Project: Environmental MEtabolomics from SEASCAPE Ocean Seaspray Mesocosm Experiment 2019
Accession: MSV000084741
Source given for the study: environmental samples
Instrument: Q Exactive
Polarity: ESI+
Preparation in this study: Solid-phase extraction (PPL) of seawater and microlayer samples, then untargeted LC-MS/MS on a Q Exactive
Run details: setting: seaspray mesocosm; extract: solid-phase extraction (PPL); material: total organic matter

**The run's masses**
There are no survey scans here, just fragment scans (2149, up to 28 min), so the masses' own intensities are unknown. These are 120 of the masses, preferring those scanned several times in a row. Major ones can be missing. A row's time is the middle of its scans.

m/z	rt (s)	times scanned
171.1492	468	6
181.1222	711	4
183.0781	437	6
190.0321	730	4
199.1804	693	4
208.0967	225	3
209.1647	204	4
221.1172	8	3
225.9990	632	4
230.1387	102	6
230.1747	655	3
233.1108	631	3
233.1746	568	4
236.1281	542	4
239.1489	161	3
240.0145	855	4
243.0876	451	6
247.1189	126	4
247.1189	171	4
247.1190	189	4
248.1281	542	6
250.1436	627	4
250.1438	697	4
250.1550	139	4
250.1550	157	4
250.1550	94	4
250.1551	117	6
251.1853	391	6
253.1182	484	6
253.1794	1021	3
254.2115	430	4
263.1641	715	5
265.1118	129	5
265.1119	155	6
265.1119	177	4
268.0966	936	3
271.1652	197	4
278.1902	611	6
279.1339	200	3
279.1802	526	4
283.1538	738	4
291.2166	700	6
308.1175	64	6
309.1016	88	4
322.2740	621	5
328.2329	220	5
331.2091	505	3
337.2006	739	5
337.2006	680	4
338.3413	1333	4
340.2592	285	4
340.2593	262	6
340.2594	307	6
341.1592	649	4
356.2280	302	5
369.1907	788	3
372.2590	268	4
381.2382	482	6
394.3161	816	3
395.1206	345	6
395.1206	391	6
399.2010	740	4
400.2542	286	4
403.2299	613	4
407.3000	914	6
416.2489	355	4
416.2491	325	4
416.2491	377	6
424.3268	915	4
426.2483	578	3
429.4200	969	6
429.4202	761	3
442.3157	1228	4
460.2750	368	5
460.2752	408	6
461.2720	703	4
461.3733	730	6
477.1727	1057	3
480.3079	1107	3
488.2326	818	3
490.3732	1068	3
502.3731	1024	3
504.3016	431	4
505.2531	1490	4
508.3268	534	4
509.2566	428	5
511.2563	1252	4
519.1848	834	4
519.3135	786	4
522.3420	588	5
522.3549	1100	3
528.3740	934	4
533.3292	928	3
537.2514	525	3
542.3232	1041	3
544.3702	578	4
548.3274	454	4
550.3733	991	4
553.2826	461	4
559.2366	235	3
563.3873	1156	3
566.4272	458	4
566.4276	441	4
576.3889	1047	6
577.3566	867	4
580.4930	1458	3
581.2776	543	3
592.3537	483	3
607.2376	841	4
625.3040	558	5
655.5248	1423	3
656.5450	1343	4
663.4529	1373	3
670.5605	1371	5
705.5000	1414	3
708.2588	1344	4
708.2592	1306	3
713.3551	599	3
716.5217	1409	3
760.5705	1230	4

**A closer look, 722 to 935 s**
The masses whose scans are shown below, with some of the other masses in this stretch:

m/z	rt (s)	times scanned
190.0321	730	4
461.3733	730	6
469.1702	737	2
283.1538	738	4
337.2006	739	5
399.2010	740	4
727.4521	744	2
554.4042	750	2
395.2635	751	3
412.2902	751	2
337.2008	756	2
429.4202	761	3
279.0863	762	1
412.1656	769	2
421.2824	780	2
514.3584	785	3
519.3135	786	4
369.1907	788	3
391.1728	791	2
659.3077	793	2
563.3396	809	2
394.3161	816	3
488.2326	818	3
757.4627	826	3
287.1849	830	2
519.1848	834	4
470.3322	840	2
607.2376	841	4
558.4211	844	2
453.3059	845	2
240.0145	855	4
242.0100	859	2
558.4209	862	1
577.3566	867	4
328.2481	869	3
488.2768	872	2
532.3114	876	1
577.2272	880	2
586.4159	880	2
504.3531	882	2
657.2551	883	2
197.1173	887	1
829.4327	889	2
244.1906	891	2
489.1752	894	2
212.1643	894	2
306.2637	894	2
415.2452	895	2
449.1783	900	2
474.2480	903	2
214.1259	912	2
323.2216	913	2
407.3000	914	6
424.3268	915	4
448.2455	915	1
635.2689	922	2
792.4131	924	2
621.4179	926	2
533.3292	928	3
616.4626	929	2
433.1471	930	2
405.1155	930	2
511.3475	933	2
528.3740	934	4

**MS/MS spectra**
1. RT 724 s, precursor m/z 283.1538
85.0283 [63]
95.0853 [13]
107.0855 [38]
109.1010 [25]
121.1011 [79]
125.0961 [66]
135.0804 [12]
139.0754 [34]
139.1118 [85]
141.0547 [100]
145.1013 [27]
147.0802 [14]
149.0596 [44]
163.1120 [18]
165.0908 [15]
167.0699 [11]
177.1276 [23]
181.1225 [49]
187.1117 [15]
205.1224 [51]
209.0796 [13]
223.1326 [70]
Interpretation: Likely formula C15H22O5 ([M+H]+, ion C15H23O5+). (p = 0.86).
Assigned peaks: 223.1326 C13H19O3+ (loss of C2H4O2); 209.0796 C11H13O4+ (loss of C4H10O); 205.1224 C13H17O2+ (loss of C2H6O3); 187.1117 C13H15O+; 181.1225 C11H17O2+ (loss of C4H6O3); 177.1276 C12H17O+ (loss of C3H6O4); 167.0699 C9H11O3+ (loss of C6H12O2); 165.0908 C10H13O2+ (loss of C5H10O3); 163.1120 C11H15O+ (loss of C4H8O4); 149.0596 C9H9O2+ (loss of C6H14O3); 147.0802 C10H11O+ (loss of C5H12O4); 145.1013 C11H13+ (loss of C4H10O5); 141.0547 C7H9O3+ (loss of C8H14O2); 139.1118 C9H15O+ (loss of C6H8O4); 139.0754 C8H11O2+ (loss of C7H12O3); 135.0804 C9H11O+ (loss of C6H12O4); 125.0961 C8H13O+ (loss of C7H10O4); 121.1011 C9H13+ (loss of C6H10O5); 109.1010 C8H13+ (loss of C7H10O5); 107.0855 C8H11+ (loss of C7H12O5); 95.0853 C7H11+ (loss of C8H12O5); 85.0283 C4H5O2+ (loss of C11H18O3)

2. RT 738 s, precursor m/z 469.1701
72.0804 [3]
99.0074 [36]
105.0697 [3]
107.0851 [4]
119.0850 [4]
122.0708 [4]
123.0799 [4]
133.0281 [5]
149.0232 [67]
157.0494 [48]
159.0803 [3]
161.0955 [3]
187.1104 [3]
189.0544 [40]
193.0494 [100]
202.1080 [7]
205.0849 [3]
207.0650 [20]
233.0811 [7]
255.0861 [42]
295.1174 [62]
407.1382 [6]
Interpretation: Likely formula C22H28O11 ([M+H]+, ion C22H29O11+). (p = 0.85).
Assigned peaks: 295.1174 C15H19O6+ (loss of C7H10O5); 255.0861 C12H15O6+; 233.0811 C13H13O4+; 207.0650 C11H11O4+; 193.0494 C10H9O4+; 189.0544 C11H9O3+; 157.0494 C7H9O4+; 149.0232 C8H5O3+; 133.0281 C8H5O2+; 107.0851 C8H11+; 99.0074 C4H3O3+

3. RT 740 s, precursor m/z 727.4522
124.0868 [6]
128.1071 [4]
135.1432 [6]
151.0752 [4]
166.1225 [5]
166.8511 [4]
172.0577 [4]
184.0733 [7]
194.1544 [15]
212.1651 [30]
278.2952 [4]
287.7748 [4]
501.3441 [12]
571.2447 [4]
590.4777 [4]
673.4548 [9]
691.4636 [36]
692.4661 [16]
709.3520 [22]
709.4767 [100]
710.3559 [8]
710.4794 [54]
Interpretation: Best ion formula, uncertain: C41H63N2O9+. This scan alone may not settle the call.

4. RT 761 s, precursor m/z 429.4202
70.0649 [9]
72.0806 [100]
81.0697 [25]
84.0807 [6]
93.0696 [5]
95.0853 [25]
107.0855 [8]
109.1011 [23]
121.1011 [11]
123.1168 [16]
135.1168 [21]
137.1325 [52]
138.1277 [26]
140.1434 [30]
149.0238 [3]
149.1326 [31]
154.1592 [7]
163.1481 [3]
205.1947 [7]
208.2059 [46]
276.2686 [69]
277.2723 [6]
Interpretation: Likely formula C29H52N2 ([M+H]+, ion C29H53N2+). (p = 0.90).
Candidates for C29H52N2 [M+H]+, with the chance of each: 0.12 CC(C)=CCCC(C)=CCCC(C)=CCNCCCCNCC=C(C)CCC=C(C)C (in silico); 0.09 CC(C)=CCNCCCCN(CC=C(C)C)CC1C(C)=CCC2C(C)(C)CCCC12C; 0.79 not listed
Assigned peaks: 276.2686 C19H34N+ (loss of C10H19N); 208.2059 C14H26N+; 205.1947 C15H25+; 154.1592 C10H20N+; 149.1326 C11H17+; 140.1434 C9H18N+; 138.1277 C9H16N+; 137.1325 C10H17+; 135.1168 C10H15+; 123.1168 C9H15+; 121.1011 C9H13+; 109.1011 C8H13+; 107.0855 C8H11+; 95.0853 C7H11+; 93.0696 C7H9+; 84.0807 C5H10N+; 81.0697 C6H9+; 72.0806 C4H10N+; 70.0649 C4H8N+

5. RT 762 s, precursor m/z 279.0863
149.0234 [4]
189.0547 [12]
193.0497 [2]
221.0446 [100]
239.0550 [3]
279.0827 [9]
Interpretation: Ion formula C14H15O6+; adduct and structure open. (p = 0.99). Class: Benzene and substituted derivatives.
Assigned peaks: 279.0827 C14H15O6+ precursor; 221.0446 C11H9O5+ (loss of C3H6O); 189.0547 C11H9O3+ (loss of C3H6O3); 149.0234 C8H5O3+ (loss of C6H10O3)

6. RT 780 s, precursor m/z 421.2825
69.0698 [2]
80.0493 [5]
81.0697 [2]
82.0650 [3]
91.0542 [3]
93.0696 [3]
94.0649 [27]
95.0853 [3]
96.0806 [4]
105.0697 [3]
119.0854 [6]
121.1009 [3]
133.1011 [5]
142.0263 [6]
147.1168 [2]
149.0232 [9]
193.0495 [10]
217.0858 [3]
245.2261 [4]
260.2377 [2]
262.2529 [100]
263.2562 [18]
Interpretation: Likely formula C20H41N2O5P ([M+H]+, ion C20H42N2O5P+). (p = 0.95). Class: Organic phosphoric acids and derivatives.
Candidates for C20H41N2O5P [M+H]+, with the chance of each: 0.16 CCCCCCCCCC=CCCC=CC(O)C(N)COP(=O)(O)OCCN (in silico); 0.84 not listed
Assigned peaks: 262.2529 C18H32N+; 142.0263 C2H9NO4P+; 133.1011 C10H13+; 119.0854 C9H11+; 94.0649 C6H8N+; 80.0493 C5H6N+

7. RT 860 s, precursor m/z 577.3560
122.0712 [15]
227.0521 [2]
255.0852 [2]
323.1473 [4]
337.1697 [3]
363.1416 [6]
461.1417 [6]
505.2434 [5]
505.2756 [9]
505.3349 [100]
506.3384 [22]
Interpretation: Likely formula C27H54O11 ([M+Na]+, ion C27H54NaO11+). This scan alone may not settle the call. (p = 0.81).
Candidates for C27H54O11 [M+Na]+, with the chance of each: 0.23 CC(O)COC(C)COC(C)COC(C)COC(C)COC(C)COC(C)COC(C)COCCC(=O)O; 0.22 CCCCCCCCOCCOCCOCCOCCOCCOCCOCCOCCOCCC(=O)O; 0.55 not listed

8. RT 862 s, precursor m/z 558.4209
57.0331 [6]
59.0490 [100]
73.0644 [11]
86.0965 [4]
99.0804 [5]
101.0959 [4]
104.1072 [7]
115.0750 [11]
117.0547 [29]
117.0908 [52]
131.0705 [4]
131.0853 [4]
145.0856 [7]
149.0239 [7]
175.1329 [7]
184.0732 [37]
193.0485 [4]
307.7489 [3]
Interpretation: Low-mass fragments fit 145.0856 C7H13O3+, 117.0908 C6H13O2+, 117.0547 C5H9O3+, 115.0750 C6H11O2+, 104.1072 C5H14NO+, 73.0644 C4H9O+, 59.0490 C3H7O+, 57.0331 C3H5O+.

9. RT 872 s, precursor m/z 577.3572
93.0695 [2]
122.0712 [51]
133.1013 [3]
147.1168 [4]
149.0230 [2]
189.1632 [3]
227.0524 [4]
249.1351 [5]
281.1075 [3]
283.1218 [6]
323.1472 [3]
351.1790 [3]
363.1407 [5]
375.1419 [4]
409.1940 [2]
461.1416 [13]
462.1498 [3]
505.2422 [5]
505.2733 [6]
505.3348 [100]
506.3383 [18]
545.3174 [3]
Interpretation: Likely formula C27H54O11 ([M+Na]+, ion C27H54NaO11+). This ion alone may not settle the call. (p = 0.88).
Assigned peaks: 147.1168 C11H15+

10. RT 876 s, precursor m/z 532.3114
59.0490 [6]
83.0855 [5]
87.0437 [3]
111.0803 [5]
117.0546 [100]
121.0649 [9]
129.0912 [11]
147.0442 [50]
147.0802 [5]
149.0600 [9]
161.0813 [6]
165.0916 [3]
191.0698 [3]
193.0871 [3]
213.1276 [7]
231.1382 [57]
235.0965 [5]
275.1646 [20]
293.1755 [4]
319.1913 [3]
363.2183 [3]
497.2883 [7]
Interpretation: Likely formula C26H42O10 ([M+NH4]+, ion C26H46NO10+). (p = 0.93).
Assigned peaks: 275.1646 C17H23O3+; 235.0965 C13H15O4+; 231.1382 C15H19O2+; 213.1276 C15H17O+; 161.0813 C7H13O4+; 149.0600 C9H9O2+; 147.0802 C10H11O+; 147.0442 C9H7O2+; 129.0912 C7H13O2+; 121.0649 C8H9O+; 117.0546 C5H9O3+; 111.0803 C7H11O+; 83.0855 C6H11+; 59.0490 C3H7O+

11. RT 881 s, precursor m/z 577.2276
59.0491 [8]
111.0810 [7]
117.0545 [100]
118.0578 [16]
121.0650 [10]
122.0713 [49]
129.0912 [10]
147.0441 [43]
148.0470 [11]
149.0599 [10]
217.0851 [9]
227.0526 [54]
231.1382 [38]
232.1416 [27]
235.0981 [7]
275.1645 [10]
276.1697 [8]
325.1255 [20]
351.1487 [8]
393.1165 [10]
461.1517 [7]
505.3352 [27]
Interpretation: Best ion formula, uncertain: C27H38NaO12+. This scan alone may not settle the call. (p = 0.62).
Assigned peaks: 325.1255 C14H22NaO7+; 275.1645 C17H23O3+; 231.1382 C15H19O2+; 227.0526 C8H12NaO6+; 217.0851 C13H13O3+; 149.0599 C9H9O2+; 147.0441 C9H7O2+; 129.0912 C7H13O2+; 121.0650 C8H9O+; 117.0545 C5H9O3+; 111.0810 C7H11O+; 59.0491 C3H7O+

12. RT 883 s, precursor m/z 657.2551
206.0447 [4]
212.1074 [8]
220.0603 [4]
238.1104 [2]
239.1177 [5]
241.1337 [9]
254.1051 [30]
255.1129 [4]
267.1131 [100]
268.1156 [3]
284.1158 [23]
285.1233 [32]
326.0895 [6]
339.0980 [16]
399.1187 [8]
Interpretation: Best ion formula, uncertain: C35H37N4O9+. (p = 0.69). Class: Tetrapyrroles and derivatives.
Assigned peaks: 399.1187 C20H19N2O7+; 339.0980 C18H15N2O5+; 285.1233 C16H17N2O3+; 284.1158 C16H16N2O3+•; 267.1131 C16H15N2O2+; 254.1051 C15H14N2O2+•; 241.1337 C15H17N2O+; 239.1177 C15H15N2O+; 220.0603 C11H10NO4+; 212.1074 C14H14NO+

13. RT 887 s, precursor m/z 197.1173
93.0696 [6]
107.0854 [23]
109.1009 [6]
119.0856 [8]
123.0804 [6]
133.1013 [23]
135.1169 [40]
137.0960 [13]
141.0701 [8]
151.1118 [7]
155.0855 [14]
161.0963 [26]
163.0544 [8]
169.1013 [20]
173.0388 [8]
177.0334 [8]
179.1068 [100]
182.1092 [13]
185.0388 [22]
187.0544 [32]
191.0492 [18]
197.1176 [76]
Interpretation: Tentatively Loliolide, CC1(C)CC(O)CC2(C)OC(=O)C=C12 or a related isomer (C11H16O3, [M+H]+). (p = 0.53).
Candidates for C11H16O3 [M+H]+, with the chance of each: 0.40 Loliolide, CC1(C)CC(O)CC2(C)OC(=O)C=C12; 0.60 not listed
Assigned peaks: 197.1176 C11H17O3+ precursor; 179.1068 C11H15O2+ (loss of H2O); 161.0963 C11H13O+ (loss of 2 H2O); 151.1118 C10H15O+ (loss of CH2O2); 137.0960 C9H13O+ (loss of C2H4O2); 135.1169 C10H15+ (loss of CH2O3); 133.1013 C10H13+ (loss of CH2O2 + H2O); 123.0804 C8H11O+ (loss of C3H6O2); 119.0856 C9H11+ (loss of C2H6O3); 109.1009 C8H13+ (loss of C3H4O3); 107.0854 C8H11+ (loss of C3H6O3); 93.0696 C7H9+ (loss of C4H8O3)

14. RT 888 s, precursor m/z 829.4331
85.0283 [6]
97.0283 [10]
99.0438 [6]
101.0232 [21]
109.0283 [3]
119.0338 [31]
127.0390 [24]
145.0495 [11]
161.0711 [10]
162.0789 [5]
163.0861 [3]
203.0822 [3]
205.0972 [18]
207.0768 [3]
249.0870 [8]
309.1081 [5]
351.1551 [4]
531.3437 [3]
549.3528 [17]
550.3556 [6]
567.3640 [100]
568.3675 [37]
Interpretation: Low-mass fragments fit 145.0495 C6H9O4+, 127.0390 C6H7O3+, 119.0338 C4H7O4+, 101.0232 C4H5O3+, 99.0438 C5H7O2+, 97.0283 C5H5O2+, 85.0283 C4H5O2+.

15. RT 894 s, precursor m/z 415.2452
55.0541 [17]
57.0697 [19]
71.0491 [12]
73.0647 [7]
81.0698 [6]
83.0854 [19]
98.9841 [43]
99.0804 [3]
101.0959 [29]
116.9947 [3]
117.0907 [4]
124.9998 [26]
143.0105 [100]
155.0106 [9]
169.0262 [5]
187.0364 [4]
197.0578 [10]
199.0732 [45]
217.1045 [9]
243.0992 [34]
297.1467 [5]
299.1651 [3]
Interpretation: Likely formula C18H39O8P ([M+H]+, ion C18H40O8P+). (p = 0.99). Class: Organic phosphoric acids and derivatives.
Assigned peaks: 297.1467 C12H26O6P+ (loss of C6H14O2); 243.0992 C8H20O6P+ (loss of C10H20O2); 199.0732 C6H16O5P+; 197.0578 C6H14O5P+; 187.0364 C4H12O6P+; 169.0262 C4H10O5P+; 155.0106 C3H8O5P+; 143.0105 C2H8O5P+; 124.9998 C2H6O4P+; 101.0959 C6H13O+; 98.9841 H4O4P+; 83.0854 C6H11+; 81.0698 C6H9+; 73.0647 C4H9O+; 71.0491 C4H7O+; 57.0697 C4H9+; 55.0541 C4H7+

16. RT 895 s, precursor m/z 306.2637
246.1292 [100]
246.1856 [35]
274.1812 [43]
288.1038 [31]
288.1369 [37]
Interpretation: Best ion formula, uncertain: C16H36NO4+. This scan alone may not settle the call.

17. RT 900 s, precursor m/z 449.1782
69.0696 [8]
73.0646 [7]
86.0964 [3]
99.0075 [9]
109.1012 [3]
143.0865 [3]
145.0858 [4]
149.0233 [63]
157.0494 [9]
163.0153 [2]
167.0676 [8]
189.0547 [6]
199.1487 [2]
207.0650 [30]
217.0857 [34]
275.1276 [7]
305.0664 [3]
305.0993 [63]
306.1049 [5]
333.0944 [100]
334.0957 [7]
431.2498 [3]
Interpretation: Low-mass fragments fit 157.0494 C7H9O4+, 99.0075 C4H3O3+, 73.0646 C4H9O+, 69.0696 C5H9+.

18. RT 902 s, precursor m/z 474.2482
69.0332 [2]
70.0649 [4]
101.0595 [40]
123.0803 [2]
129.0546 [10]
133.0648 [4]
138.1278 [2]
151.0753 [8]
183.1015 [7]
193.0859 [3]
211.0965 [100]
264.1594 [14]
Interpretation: Ranked ion formulas (unconfirmed): C26H36NO7+ 0.84. If C26H36NO7+: assigned product ions: 264.1594 C15H22NO3+, 211.0965 C11H15O4+, 183.1015 C10H15O3+, 151.0753 C9H11O2+, 129.0546 C6H9O3+, 101.0595 C5H9O2+.

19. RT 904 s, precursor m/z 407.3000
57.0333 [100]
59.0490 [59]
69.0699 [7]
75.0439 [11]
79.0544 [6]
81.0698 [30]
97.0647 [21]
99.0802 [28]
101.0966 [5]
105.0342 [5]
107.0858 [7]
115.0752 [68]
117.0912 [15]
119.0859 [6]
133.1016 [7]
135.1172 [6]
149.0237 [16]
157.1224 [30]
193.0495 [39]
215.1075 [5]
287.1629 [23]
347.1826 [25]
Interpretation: Tentatively C=CCOCC(C)OCC(C)OCC(C)OCC(C)OCC(C)OCC(C)O or a related isomer (C21H42O7, [M+H]+). (p = 0.51). Class: Organooxygen compounds.
Candidates for C21H42O7 [M+H]+, with the chance of each: 0.29 C=CCOCC(C)OCC(C)OCC(C)OCC(C)OCC(C)OCC(C)O; 0.71 not listed
Assigned peaks: 157.1224 C9H17O2+; 135.1172 C10H15+; 133.1016 C10H13+; 119.0859 C9H11+; 117.0912 C6H13O2+; 115.0752 C6H11O2+; 107.0858 C8H11+; 105.0342 C7H5O+; 101.0966 C6H13O+; 99.0802 C6H11O+; 97.0647 C6H9O+; 81.0698 C6H9+; 79.0544 C6H7+; 75.0439 C3H7O2+; 69.0699 C5H9+; 59.0490 C3H7O+; 57.0333 C3H5O+

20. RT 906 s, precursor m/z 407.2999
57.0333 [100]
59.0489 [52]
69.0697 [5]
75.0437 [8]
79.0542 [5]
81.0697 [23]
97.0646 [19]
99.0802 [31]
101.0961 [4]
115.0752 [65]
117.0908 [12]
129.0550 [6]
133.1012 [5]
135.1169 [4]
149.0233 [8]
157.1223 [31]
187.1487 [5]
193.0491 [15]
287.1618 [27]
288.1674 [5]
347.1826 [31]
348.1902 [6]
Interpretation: [M+H]+ of C21H42O7; best candidate, uncertain: C=CCOCC(C)OCC(C)OCC(C)OCC(C)OCC(C)OCC(C)O. (p = 0.53). Class: Organooxygen compounds.
Candidates for C21H42O7 [M+H]+, with the chance of each: 0.53 C=CCOCC(C)OCC(C)OCC(C)OCC(C)OCC(C)OCC(C)O; 0.47 not listed
Assigned peaks: 187.1487 C14H19+; 157.1223 C9H17O2+; 133.1012 C10H13+; 129.0550 C6H9O3+; 117.0908 C6H13O2+; 115.0752 C6H11O2+; 99.0802 C6H11O+; 97.0646 C6H9O+; 81.0697 C6H9+; 79.0542 C6H7+; 75.0437 C3H7O2+; 69.0697 C5H9+; 59.0489 C3H7O+; 57.0333 C3H5O+

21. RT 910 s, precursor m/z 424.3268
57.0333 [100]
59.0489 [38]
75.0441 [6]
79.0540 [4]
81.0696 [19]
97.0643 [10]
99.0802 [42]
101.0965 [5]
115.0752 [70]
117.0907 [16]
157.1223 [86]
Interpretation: Comes out with scan 19, and together they fit one molecule, C21H42O7, as [M+H]+ there and [M+NH4]+ here. [M+NH4]+ of C21H42O7; best candidate, uncertain: C=CCOCC(C)OCC(C)OCC(C)OCC(C)OCC(C)OCC(C)O. (p = 0.62). Class: Organooxygen compounds.
Candidates for C21H42O7 [M+NH4]+, with the chance of each: 0.62 C=CCOCC(C)OCC(C)OCC(C)OCC(C)OCC(C)OCC(C)O; 0.03 C=CCOC(C)COC(C)COC(C)COC(C)COC(C)COC(C)CO (in silico); 0.35 not listed
Assigned peaks: 157.1223 C9H17O2+; 117.0907 C6H13O2+; 115.0752 C6H11O2+; 101.0965 C6H13O+; 99.0802 C6H11O+; 97.0643 C6H9O+; 81.0696 C6H9+; 79.0540 C6H7+; 75.0441 C3H7O2+; 59.0489 C3H7O+; 57.0333 C3H5O+

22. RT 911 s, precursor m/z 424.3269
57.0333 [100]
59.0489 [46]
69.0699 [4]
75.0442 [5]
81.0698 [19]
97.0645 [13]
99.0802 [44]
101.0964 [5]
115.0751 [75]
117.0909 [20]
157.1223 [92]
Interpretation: Appears at about the same time as scan 19, and together they fit one molecule, C21H42O7, as [M+H]+ there and [M+NH4]+ here. [M+NH4]+ of C21H42O7; best candidate, uncertain: C=CCOCC(C)OCC(C)OCC(C)OCC(C)OCC(C)OCC(C)O. (p = 0.62). Class: Organooxygen compounds.
Candidates for C21H42O7 [M+NH4]+, with the chance of each: 0.62 C=CCOCC(C)OCC(C)OCC(C)OCC(C)OCC(C)OCC(C)O; 0.03 C=CCOC(C)COC(C)COC(C)COC(C)COC(C)COC(C)CO (in silico); 0.35 not listed
Assigned peaks: 157.1223 C9H17O2+; 117.0909 C6H13O2+; 115.0751 C6H11O2+; 101.0964 C6H13O+; 99.0802 C6H11O+; 97.0645 C6H9O+; 81.0698 C6H9+; 75.0442 C3H7O2+; 69.0699 C5H9+; 59.0489 C3H7O+; 57.0333 C3H5O+

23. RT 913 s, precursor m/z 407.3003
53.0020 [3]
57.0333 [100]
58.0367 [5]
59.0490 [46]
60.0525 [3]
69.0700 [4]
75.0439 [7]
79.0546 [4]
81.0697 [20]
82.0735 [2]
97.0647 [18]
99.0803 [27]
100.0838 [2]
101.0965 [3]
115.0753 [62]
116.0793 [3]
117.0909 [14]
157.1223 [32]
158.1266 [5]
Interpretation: [M+H]+ of C21H42O7; best candidate, uncertain: C=CCOCC(C)OCC(C)OCC(C)OCC(C)OCC(C)OCC(C)O. (p = 0.55). Class: Organooxygen compounds.
Candidates for C21H42O7 [M+H]+, with the chance of each: 0.55 C=CCOCC(C)OCC(C)OCC(C)OCC(C)OCC(C)OCC(C)O; 0.45 not listed
Assigned peaks: 157.1223 C9H17O2+; 117.0909 C6H13O2+; 115.0753 C6H11O2+; 99.0803 C6H11O+; 97.0647 C6H9O+; 81.0697 C6H9+; 75.0439 C3H7O2+; 69.0700 C5H9+; 59.0490 C3H7O+; 57.0333 C3H5O+

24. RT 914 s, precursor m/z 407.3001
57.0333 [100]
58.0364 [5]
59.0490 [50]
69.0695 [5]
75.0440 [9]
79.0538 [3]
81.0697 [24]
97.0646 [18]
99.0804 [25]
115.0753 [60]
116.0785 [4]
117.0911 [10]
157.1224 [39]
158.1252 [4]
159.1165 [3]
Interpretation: [M+H]+ of C21H42O7; best candidate, uncertain: C=CCOCC(C)OCC(C)OCC(C)OCC(C)OCC(C)OCC(C)O. (p = 0.55). Class: Organooxygen compounds.
Candidates for C21H42O7 [M+H]+, with the chance of each: 0.55 C=CCOCC(C)OCC(C)OCC(C)OCC(C)OCC(C)OCC(C)O; 0.45 not listed
Assigned peaks: 157.1224 C9H17O2+; 117.0911 C6H13O2+; 115.0753 C6H11O2+; 99.0804 C6H11O+; 97.0646 C6H9O+; 81.0697 C6H9+; 75.0440 C3H7O2+; 69.0695 C5H9+; 59.0490 C3H7O+; 57.0333 C3H5O+

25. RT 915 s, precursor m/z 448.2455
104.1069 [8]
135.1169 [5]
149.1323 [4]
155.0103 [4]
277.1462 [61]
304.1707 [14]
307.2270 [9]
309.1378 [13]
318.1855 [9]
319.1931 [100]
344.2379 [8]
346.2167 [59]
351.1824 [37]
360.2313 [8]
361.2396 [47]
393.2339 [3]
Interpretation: Low-mass fragments fit 135.1169 C10H15+, 104.1069 C5H14NO+.

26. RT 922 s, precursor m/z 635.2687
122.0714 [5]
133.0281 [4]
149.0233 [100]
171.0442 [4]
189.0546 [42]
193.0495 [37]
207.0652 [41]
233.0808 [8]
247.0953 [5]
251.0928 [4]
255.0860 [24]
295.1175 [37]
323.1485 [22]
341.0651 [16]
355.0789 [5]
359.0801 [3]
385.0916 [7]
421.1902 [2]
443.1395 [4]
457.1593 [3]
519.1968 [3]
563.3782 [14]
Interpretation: Likely formula C32H42O13 ([M+H]+, ion C32H43O13+). This ion alone may not settle the call. (p = 0.91).
Assigned peaks: 385.0916 C20H17O8+; 341.0651 C18H13O7+; 323.1485 C17H23O6+; 295.1175 C15H19O6+; 255.0860 C12H15O6+; 247.0953 C14H15O4+; 233.0808 C13H13O4+; 207.0652 C11H11O4+; 193.0495 C10H9O4+; 189.0546 C11H9O3+; 149.0233 C8H5O3+; 133.0281 C8H5O2+

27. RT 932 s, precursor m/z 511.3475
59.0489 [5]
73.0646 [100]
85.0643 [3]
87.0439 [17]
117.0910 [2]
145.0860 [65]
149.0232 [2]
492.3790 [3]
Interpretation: Best ion formula, uncertain: C25H51O10+. This ion alone may not settle the call. (p = 0.74).
Assigned peaks: 145.0860 C7H13O3+; 87.0439 C4H7O2+; 73.0646 C4H9O+; 59.0489 C3H7O+

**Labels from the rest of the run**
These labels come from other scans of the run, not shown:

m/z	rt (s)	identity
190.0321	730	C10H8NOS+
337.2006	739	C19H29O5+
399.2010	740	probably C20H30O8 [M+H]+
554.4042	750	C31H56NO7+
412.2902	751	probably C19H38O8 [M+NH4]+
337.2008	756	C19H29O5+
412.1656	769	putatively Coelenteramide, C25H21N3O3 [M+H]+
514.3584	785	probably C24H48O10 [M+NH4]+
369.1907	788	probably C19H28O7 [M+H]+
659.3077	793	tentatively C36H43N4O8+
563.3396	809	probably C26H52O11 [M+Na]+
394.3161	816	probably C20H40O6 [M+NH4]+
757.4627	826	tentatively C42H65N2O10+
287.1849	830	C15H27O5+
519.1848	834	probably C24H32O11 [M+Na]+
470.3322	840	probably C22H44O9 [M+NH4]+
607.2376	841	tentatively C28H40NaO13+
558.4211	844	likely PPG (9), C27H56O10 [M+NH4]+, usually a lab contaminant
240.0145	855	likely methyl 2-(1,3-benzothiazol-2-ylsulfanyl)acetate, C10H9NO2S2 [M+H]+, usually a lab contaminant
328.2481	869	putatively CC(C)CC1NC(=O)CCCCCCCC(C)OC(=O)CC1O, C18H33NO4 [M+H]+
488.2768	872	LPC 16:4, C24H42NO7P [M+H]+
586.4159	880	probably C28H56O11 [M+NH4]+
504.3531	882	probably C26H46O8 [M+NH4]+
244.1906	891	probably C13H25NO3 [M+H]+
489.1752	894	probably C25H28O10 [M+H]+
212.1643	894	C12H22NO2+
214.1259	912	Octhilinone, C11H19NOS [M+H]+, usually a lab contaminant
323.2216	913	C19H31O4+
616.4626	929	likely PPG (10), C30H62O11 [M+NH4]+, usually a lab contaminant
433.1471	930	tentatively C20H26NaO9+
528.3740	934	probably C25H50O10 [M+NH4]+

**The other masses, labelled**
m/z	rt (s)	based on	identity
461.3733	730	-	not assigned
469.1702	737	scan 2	probably C22H28O11 [M+H]+
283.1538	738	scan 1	probably C15H22O5 [M+H]+
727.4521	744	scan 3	tentatively C41H63N2O9+
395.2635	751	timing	probably [M+H]+ of the molecule that gives 412.2902 (C19H38O8)
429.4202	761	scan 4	probably C29H52N2 [M+H]+
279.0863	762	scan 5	C14H15O6+
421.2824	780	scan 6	probably C20H41N2O5P [M+H]+
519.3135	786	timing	probably [M+Na]+ of the molecule that gives 514.3584 (C24H48O10)
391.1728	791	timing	probably [M+Na]+ of the molecule that gives 369.1907 (C19H28O7)
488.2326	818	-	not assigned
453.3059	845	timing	probably [M+H]+ of the molecule that gives 470.3322 (C22H44O9)
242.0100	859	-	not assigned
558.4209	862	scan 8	not assigned
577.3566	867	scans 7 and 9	probably C27H54O11 [M+Na]+
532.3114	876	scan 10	probably C26H42O10 [M+NH4]+
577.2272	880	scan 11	tentatively C27H38NaO12+
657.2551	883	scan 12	tentatively C35H37N4O9+
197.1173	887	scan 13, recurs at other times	tentatively Loliolide or an isomer, C11H16O3 [M+H]+ (perhaps background, or a peak's tail)
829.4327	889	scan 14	not assigned
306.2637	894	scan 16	tentatively C16H36NO4+
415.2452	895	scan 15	probably C18H39O8P [M+H]+
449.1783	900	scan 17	not assigned
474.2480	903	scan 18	not assigned
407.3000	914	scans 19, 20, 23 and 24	tentatively C=CCOCC(C)OCC(C)OCC(C)OCC(C)OCC(C)OCC(C)O or an isomer, C21H42O7 [M+H]+, usually a lab contaminant
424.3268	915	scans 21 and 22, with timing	probably [M+NH4]+ of the molecule that gives 407.3000 (tentatively C=CCOCC(C)OCC(C)OCC(C)OCC(C)OCC(C)OCC(C)O or an isomer), usually a lab contaminant
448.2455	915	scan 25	not assigned
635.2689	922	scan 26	probably C32H42O13 [M+H]+
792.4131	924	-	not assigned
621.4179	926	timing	probably [M+Na]+ of the molecule that gives 616.4626 (likely PPG (10)), usually a lab contaminant
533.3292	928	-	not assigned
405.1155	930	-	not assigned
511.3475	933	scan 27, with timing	probably [M+H]+ of the molecule that gives 528.3740 (C25H50O10)

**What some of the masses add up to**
- At 751 s, 2 masses probably come from one molecule, C19H38O8: 412.2902 [M+NH4]+ and 395.2635 [M+H]+.
- At 785 s, 2 masses probably come from one molecule, C24H48O10: 514.3584 [M+NH4]+ and 519.3135 [M+Na]+.
- At 788 s, 2 masses probably come from one molecule, C19H28O7: 369.1907 [M+H]+ and 391.1728 [M+Na]+.
- At 840 s, 2 masses probably come from one molecule, C22H44O9: 470.3322 [M+NH4]+ and 453.3059 [M+H]+.
- At 914 s, 2 masses probably come from one molecule, tentatively C=CCOCC(C)OCC(C)OCC(C)OCC(C)OCC(C)OCC(C)O or an isomer (C21H42O7), usually a lab contaminant: 407.3000 [M+H]+ and 424.3268 [M+NH4]+.
- At 929 s, 2 masses probably come from one molecule, likely PPG (10) (C30H62O11), usually a lab contaminant: 616.4626 [M+NH4]+ and 621.4179 [M+Na]+.
- At 934 s, 2 masses probably come from one molecule, C25H50O10: 528.3740 [M+NH4]+ and 511.3475 [M+H]+.